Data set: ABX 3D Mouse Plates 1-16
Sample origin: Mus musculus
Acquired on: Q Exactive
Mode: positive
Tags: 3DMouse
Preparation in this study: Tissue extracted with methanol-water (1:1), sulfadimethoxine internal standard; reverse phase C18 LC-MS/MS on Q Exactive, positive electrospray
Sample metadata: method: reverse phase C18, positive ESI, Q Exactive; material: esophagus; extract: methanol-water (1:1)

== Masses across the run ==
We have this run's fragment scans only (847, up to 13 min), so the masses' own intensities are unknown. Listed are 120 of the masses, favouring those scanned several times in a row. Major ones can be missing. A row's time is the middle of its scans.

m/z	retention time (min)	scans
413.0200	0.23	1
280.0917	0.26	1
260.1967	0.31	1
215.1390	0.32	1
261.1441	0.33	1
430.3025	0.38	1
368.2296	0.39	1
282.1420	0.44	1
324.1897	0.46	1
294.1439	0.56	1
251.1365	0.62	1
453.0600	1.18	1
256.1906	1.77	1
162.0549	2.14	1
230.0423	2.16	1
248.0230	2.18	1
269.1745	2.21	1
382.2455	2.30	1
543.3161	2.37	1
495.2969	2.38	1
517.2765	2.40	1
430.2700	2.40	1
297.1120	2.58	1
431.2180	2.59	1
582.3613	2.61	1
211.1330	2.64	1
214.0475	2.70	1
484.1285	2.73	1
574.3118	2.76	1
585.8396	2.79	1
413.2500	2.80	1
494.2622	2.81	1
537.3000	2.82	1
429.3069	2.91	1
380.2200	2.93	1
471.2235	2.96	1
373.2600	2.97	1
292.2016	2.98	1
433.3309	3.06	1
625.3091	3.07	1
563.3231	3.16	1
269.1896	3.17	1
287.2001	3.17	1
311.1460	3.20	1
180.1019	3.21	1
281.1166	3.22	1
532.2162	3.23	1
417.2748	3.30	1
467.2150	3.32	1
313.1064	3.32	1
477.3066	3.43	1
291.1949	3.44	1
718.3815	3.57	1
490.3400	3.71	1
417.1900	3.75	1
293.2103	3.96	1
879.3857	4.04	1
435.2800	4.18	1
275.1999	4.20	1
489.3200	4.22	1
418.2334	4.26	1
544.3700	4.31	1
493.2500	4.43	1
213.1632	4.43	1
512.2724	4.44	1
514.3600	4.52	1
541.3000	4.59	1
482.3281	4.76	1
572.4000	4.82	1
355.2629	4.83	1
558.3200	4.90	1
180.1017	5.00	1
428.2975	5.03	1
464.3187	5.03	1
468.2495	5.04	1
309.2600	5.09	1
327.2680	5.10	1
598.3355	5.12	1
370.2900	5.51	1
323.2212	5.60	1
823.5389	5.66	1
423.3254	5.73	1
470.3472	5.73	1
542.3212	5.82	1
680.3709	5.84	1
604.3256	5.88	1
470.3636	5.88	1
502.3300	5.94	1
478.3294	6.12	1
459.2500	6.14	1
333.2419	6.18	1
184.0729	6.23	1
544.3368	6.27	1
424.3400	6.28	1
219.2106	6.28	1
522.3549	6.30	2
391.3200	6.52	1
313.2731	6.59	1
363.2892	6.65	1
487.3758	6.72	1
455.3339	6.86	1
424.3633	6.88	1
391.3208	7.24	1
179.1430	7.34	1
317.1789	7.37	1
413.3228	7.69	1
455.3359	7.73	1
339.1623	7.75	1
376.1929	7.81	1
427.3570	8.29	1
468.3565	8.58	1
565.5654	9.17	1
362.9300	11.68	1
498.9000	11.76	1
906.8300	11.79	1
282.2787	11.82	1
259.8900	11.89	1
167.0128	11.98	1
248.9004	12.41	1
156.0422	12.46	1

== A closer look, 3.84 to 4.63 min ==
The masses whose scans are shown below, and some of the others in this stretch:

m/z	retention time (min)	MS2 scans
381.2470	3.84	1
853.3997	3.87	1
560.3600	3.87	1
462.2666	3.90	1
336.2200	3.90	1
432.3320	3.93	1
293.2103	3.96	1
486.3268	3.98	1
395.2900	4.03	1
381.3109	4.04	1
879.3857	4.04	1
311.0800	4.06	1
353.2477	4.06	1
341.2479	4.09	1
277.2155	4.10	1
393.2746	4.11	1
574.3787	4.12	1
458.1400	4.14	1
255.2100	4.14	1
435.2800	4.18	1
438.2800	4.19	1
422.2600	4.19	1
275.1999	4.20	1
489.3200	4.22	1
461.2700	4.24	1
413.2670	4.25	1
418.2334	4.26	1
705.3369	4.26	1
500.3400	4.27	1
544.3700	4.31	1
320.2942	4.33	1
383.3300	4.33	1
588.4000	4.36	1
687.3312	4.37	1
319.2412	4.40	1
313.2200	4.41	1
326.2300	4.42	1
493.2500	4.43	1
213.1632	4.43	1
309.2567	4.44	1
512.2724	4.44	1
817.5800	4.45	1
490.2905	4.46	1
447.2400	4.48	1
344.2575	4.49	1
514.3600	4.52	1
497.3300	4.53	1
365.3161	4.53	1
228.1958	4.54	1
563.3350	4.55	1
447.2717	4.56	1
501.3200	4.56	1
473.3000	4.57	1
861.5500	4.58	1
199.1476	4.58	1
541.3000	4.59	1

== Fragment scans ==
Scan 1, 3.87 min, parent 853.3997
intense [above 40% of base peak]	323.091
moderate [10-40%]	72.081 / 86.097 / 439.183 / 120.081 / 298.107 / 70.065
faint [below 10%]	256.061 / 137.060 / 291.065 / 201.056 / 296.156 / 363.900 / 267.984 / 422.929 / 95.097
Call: Small ions: 120.081 C8H10N+, 86.097 C5H12N+, 72.081 C4H10N+, 70.065 C4H8N+. Possible markers: 86.097 (leucine or isoleucine immonium).

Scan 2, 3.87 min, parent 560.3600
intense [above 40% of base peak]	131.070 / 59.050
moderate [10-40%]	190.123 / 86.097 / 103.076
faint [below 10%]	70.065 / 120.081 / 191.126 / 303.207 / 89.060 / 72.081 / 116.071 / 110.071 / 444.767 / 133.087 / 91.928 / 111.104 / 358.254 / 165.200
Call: Small ions: 133.087 C6H13O3+, 131.070 C6H11O3+, 120.081 C8H10N+, 116.071 C5H10NO2+, 110.071 C5H8N3+, 103.076 C5H11O2+, 89.060 C4H9O2+, 86.097 C5H12N+, 72.081 C4H10N+, 70.065 C4H8N+, 59.050 C3H7O+. Possible markers: 86.097 (leucine or isoleucine immonium).

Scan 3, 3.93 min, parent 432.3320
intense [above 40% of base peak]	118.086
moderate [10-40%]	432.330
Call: Formula candidates: C23H46NO6+, score 0.75. Small ions: 118.086 C5H12NO2+.

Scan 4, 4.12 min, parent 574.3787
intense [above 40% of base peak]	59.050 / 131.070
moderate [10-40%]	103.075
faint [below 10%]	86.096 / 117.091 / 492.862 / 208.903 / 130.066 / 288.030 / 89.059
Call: Ion C26H56NO12+, likely [M+NH4]+ of C26H52O12; structure open. Confidence 0.89.
Fragment ions:
  59.050 C3H7O+
  89.059 C4H9O2+
  103.075 C5H11O2+
  117.091 C6H13O2+
  131.070 C6H11O3+
Ranked candidates:
  COCCOCCOCCOCCOCCOCCOCCOCCOCCOCCC(=O)OC(C)(C)C as [M+NH4]+ 0.11
  COCCOCCOCCOCCOCCOCCNCCOCCOCCOCCOCCOCCOC as [M+H]+ 0.05
  CCCCOCCOCCOCCOCCOCCOCCOCCOCCOCCOCCC(=O)OC as [M+NH4]+ 0.05
  none of these 0.79

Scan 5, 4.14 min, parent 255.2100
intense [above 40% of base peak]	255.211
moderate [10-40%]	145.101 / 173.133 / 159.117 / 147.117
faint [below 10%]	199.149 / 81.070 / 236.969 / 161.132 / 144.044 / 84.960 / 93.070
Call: Composition C19H27+; not identified further. Confidence 1.00. Likely class: Steroids and steroid derivatives.
Fragment ions:
  81.070 C6H9+ loss of C13H18
  93.070 C7H9+ loss of C12H18
  145.101 C11H13+ loss of C8H14
  147.117 C11H15+ loss of C8H12
  159.117 C12H15+ loss of C7H12
  161.132 C12H17+ loss of C7H10
  173.133 C13H17+ loss of C6H10
  199.149 C15H19+ loss of C4H8
  255.211 C19H27+ precursor

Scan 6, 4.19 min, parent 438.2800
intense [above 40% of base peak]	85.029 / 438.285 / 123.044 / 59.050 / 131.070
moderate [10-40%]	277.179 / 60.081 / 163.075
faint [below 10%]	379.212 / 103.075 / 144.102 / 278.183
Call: Small ions: 131.070 C6H11O3+, 123.044 C7H7O2+, 103.075 C5H11O2+, 85.029 C4H5O2+, 60.081 C3H10N+, 59.050 C3H7O+. Possible markers: 85.029 (the acylcarnitine marker).

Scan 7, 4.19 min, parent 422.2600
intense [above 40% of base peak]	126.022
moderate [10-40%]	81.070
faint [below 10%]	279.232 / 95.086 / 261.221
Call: Small ions: 95.086 C7H11+, 81.070 C6H9+.

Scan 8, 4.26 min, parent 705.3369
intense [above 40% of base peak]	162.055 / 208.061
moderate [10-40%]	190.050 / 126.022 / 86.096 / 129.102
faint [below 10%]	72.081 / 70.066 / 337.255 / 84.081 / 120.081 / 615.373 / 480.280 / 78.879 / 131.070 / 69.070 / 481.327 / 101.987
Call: Small ions: 129.102 C6H13N2O+, 120.081 C8H10N+, 86.096 C5H12N+, 84.081 C5H10N+, 72.081 C4H10N+, 70.066 C4H8N+. Possible markers: 86.096 (leucine or isoleucine immonium).

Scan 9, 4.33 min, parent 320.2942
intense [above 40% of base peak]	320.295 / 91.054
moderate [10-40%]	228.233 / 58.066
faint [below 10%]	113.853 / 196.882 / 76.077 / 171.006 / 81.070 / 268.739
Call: Ion C21H38NO+, likely [M]+ of C21H38NO; structure open. Confidence 0.93. Likely class: Benzene and substituted derivatives.
Fragment ions:
  58.066 C3H8N+
  81.070 C6H9+
  91.054 C7H7+
  228.233 C14H30NO+ loss of C7H8
  320.295 C21H38NO+ precursor

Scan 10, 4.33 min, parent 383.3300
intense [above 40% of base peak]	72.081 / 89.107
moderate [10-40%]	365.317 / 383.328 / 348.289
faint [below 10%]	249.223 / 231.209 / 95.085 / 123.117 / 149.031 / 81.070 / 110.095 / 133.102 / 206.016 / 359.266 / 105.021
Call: Small ions: 133.102 C10H13+, 123.117 C9H15+, 95.085 C7H11+, 89.107 C4H13N2+, 81.070 C6H9+, 72.081 C4H10N+.

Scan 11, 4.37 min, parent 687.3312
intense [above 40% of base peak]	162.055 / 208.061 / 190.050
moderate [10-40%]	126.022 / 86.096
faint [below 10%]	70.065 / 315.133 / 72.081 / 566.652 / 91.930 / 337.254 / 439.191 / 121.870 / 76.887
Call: Small ions: 86.096 C5H12N+, 72.081 C4H10N+, 70.065 C4H8N+. Possible markers: 86.096 (leucine or isoleucine immonium).

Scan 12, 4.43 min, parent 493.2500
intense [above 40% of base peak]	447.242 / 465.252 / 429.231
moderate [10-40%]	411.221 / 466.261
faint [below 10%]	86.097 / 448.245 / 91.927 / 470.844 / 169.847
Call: Formula candidates: C32H33N2O3+, score 0.33. Small ions: 86.097 C5H12N+.

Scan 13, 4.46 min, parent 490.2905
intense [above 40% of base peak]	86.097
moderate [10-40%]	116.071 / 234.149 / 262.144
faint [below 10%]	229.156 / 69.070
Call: Tentative composition C26H40N3O6+. Confidence 0.86. Likely class: Carboxylic acids and derivatives.
Fragment ions:
  69.070 C5H9+
  86.097 C5H12N+
  116.071 C5H10NO2+
  234.149 C14H20NO2+
  262.144 C15H20NO3+

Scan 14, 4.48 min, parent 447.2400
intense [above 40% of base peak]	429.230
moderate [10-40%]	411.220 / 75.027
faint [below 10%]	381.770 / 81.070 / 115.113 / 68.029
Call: Losses from the precursor: H2O to 429.230, 2 H2O to 411.220. Small ions: 81.070 C6H9+.

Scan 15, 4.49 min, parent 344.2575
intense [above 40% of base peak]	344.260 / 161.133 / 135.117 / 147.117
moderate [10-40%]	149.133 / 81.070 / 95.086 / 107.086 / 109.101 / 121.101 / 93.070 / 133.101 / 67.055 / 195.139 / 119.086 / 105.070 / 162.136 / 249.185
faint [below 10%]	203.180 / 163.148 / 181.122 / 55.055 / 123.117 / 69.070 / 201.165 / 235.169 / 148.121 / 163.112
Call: Tentative composition C22H34NO2+. May be an in-source fragment. Confidence 0.60.
Fragment ions:
  55.055 C4H7+
  67.055 C5H7+
  69.070 C5H9+
  81.070 C6H9+
  93.070 C7H9+
  95.086 C7H11+
  105.070 C8H9+
  107.086 C8H11+
  109.101 C8H13+
  119.086 C9H11+
  121.101 C9H13+
  123.117 C9H15+
  133.101 C10H13+
  135.117 C10H15+
  147.117 C11H15+ loss of C11H19NO2
  149.133 C11H17+ loss of C11H17NO2
  161.133 C12H17+ loss of C10H17NO2
  163.112 C11H15O+ loss of C11H19NO
  163.148 C12H19+ loss of C10H15NO2
  181.122 C11H17O2+ loss of C11H17N
  195.139 C12H19O2+ loss of C10H15N
  201.165 C15H21+ loss of C7H13NO2
  203.180 C15H23+ loss of C7H11NO2
  235.169 C15H23O2+ loss of C7H11N
  249.185 C16H25O2+ loss of C6H9N
  344.260 C22H34NO2+ precursor

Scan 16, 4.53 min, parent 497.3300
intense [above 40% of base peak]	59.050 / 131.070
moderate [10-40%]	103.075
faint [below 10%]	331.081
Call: Ion C24H49O10+, likely [M+H]+ of C24H48O10; structure open. Confidence 0.82.
Fragment ions:
  59.050 C3H7O+
  103.075 C5H11O2+
  131.070 C6H11O3+
Ranked candidates for C24H48O10 [M+H]+:
  CC(O)COC(C)COC(C)COC(C)COC(C)COC(C)COC(C)COC(C)C(=O)O (in silico) 0.18
  CC(O)COC(C)COC(C)COC(C)C(=O)OC(C)COC(C)COC(C)COC(C)CO 0.05
  CC(O)COC(C)COC(C)COC(C)COC(C)COC(C)COC(C)COCCC(=O)O 0.04
  none of these 0.73

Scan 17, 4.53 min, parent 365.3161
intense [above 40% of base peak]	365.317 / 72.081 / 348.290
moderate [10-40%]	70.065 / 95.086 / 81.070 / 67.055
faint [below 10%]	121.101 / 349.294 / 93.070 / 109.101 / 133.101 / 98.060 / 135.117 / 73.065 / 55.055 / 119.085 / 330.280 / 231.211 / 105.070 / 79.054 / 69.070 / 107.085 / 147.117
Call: A weak lead: FA 18:3;O amide of putrescine, C22H40N2O2, [M+H]+. Confidence 0.85.
Fragment ions:
  55.055 C4H7+
  67.055 C5H7+
  69.070 C5H9+
  70.065 C4H8N+
  72.081 C4H10N+
  73.065 C4H9O+
  79.054 C6H7+
  81.070 C6H9+
  93.070 C7H9+
  95.086 C7H11+
  98.060 C5H8NO+
  105.070 C8H9+
  107.085 C8H11+
  109.101 C8H13+
  119.085 C9H11+
  121.101 C9H13+
  133.101 C10H13+
  135.117 C10H15+
  147.117 C11H15+
  231.211 C17H27+ loss of C5H14N2O2
  330.280 C22H36NO+ loss of H2O + NH3
  348.290 C22H38NO2+ loss of NH3
  365.317 C22H41N2O2+ precursor

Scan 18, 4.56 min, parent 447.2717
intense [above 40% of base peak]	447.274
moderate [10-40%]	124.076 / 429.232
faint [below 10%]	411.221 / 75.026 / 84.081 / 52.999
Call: Small ions: 124.076 C7H10NO+, 84.081 C5H10N+. Possible markers: 84.081 (lysine or pipecolate immonium).

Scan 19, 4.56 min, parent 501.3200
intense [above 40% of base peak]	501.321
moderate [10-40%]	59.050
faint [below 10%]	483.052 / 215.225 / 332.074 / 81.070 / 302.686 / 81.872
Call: Tentative composition C30H45O6+.

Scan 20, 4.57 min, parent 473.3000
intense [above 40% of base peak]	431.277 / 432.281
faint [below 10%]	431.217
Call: Tentative composition C27H41N2O5+. This ion alone may not settle the call.

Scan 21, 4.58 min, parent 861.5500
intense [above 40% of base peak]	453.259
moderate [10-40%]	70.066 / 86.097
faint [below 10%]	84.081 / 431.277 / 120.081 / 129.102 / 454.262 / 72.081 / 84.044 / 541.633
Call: Small ions: 120.081 C8H10N+, 86.097 C5H12N+, 84.081 C5H10N+, 84.044 C4H6NO+, 72.081 C4H10N+, 70.066 C4H8N+. Possible markers: 86.097 (leucine or isoleucine immonium), 70.066 (proline immonium).

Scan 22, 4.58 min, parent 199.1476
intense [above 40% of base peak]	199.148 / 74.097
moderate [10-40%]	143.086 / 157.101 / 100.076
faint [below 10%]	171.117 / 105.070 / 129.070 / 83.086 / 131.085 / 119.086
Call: Tentative composition C15H19+.

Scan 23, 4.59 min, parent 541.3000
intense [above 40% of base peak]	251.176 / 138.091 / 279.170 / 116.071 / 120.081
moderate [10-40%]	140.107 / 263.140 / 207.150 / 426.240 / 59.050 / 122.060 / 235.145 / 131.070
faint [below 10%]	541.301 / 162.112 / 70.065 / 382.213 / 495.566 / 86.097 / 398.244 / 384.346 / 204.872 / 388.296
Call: Ion C29H41N4O6+, likely [M+H]+ of C29H40N4O6; structure open. Confidence 0.74.
Fragment ions:
  59.050 C3H7O+
  70.065 C4H8N+
  86.097 C5H12N+
  116.071 C5H10NO2+
  120.081 C8H10N+
  122.060 C7H8NO+
  131.070 C6H11O3+
  138.091 C8H12NO+
  140.107 C8H14NO+
  162.112 C7H16NO3+
  207.150 C12H19N2O+
  251.176 C14H23N2O2+
  263.140 C14H19N2O3+
  279.170 C15H23N2O3+
  382.213 C22H28N3O3+ loss of C7H13NO3
  388.296 C23H38N3O2+ loss of C6H3NO4
  398.244 C23H32N3O3+ loss of C6H9NO3
  426.240 C24H32N3O4+ loss of C5H9NO2
  541.301 C29H41N4O6+ precursor

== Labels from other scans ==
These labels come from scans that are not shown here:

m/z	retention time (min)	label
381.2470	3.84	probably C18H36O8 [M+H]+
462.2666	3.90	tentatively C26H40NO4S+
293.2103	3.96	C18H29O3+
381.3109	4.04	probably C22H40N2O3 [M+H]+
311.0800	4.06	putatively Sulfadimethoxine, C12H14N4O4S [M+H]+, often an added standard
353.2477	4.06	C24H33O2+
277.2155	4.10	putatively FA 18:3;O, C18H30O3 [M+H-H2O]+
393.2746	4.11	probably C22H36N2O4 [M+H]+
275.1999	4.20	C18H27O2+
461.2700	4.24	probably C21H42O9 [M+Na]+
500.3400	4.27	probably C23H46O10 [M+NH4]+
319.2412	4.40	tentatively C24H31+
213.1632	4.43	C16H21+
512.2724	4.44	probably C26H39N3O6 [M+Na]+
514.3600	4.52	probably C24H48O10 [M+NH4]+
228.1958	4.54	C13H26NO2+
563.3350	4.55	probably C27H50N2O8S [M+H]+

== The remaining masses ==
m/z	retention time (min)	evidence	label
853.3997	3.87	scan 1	unassigned
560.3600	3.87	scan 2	unassigned
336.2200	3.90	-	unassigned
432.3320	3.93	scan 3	unassigned
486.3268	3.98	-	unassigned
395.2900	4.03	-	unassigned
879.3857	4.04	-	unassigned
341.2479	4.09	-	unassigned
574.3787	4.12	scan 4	probably C26H52O12 [M+NH4]+
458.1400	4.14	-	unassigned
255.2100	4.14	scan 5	C19H27+
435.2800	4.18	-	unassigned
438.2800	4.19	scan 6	unassigned
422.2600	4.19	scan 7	unassigned
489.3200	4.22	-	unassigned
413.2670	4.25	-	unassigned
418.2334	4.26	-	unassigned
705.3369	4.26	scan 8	unassigned
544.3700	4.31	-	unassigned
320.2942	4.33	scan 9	probably C21H38NO [M]+
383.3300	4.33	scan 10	unassigned
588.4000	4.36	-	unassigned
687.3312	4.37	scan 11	unassigned
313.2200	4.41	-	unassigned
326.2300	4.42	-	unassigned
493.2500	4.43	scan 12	unassigned
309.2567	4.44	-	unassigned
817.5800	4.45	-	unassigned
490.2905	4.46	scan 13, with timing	probably [M+H]+ of the molecule that gives 512.2724 (C26H39N3O6)
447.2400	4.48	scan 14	unassigned
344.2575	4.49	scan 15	tentatively C22H34NO2+
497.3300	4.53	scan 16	probably C24H48O10 [M+H]+
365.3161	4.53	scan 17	tentatively FA 18:3;O amide of putrescine, C22H40N2O2 [M+H]+
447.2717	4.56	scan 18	unassigned
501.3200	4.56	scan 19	tentatively C30H45O6+
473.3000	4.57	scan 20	tentatively C27H41N2O5+
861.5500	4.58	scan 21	unassigned
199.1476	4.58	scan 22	tentatively C15H19+
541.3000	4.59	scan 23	probably C29H40N4O6 [M+H]+

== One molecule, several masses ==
- At 4.44 min, 2 masses probably come from one molecule, C26H39N3O6: 512.2724 [M+Na]+ and 490.2905 [M+H]+.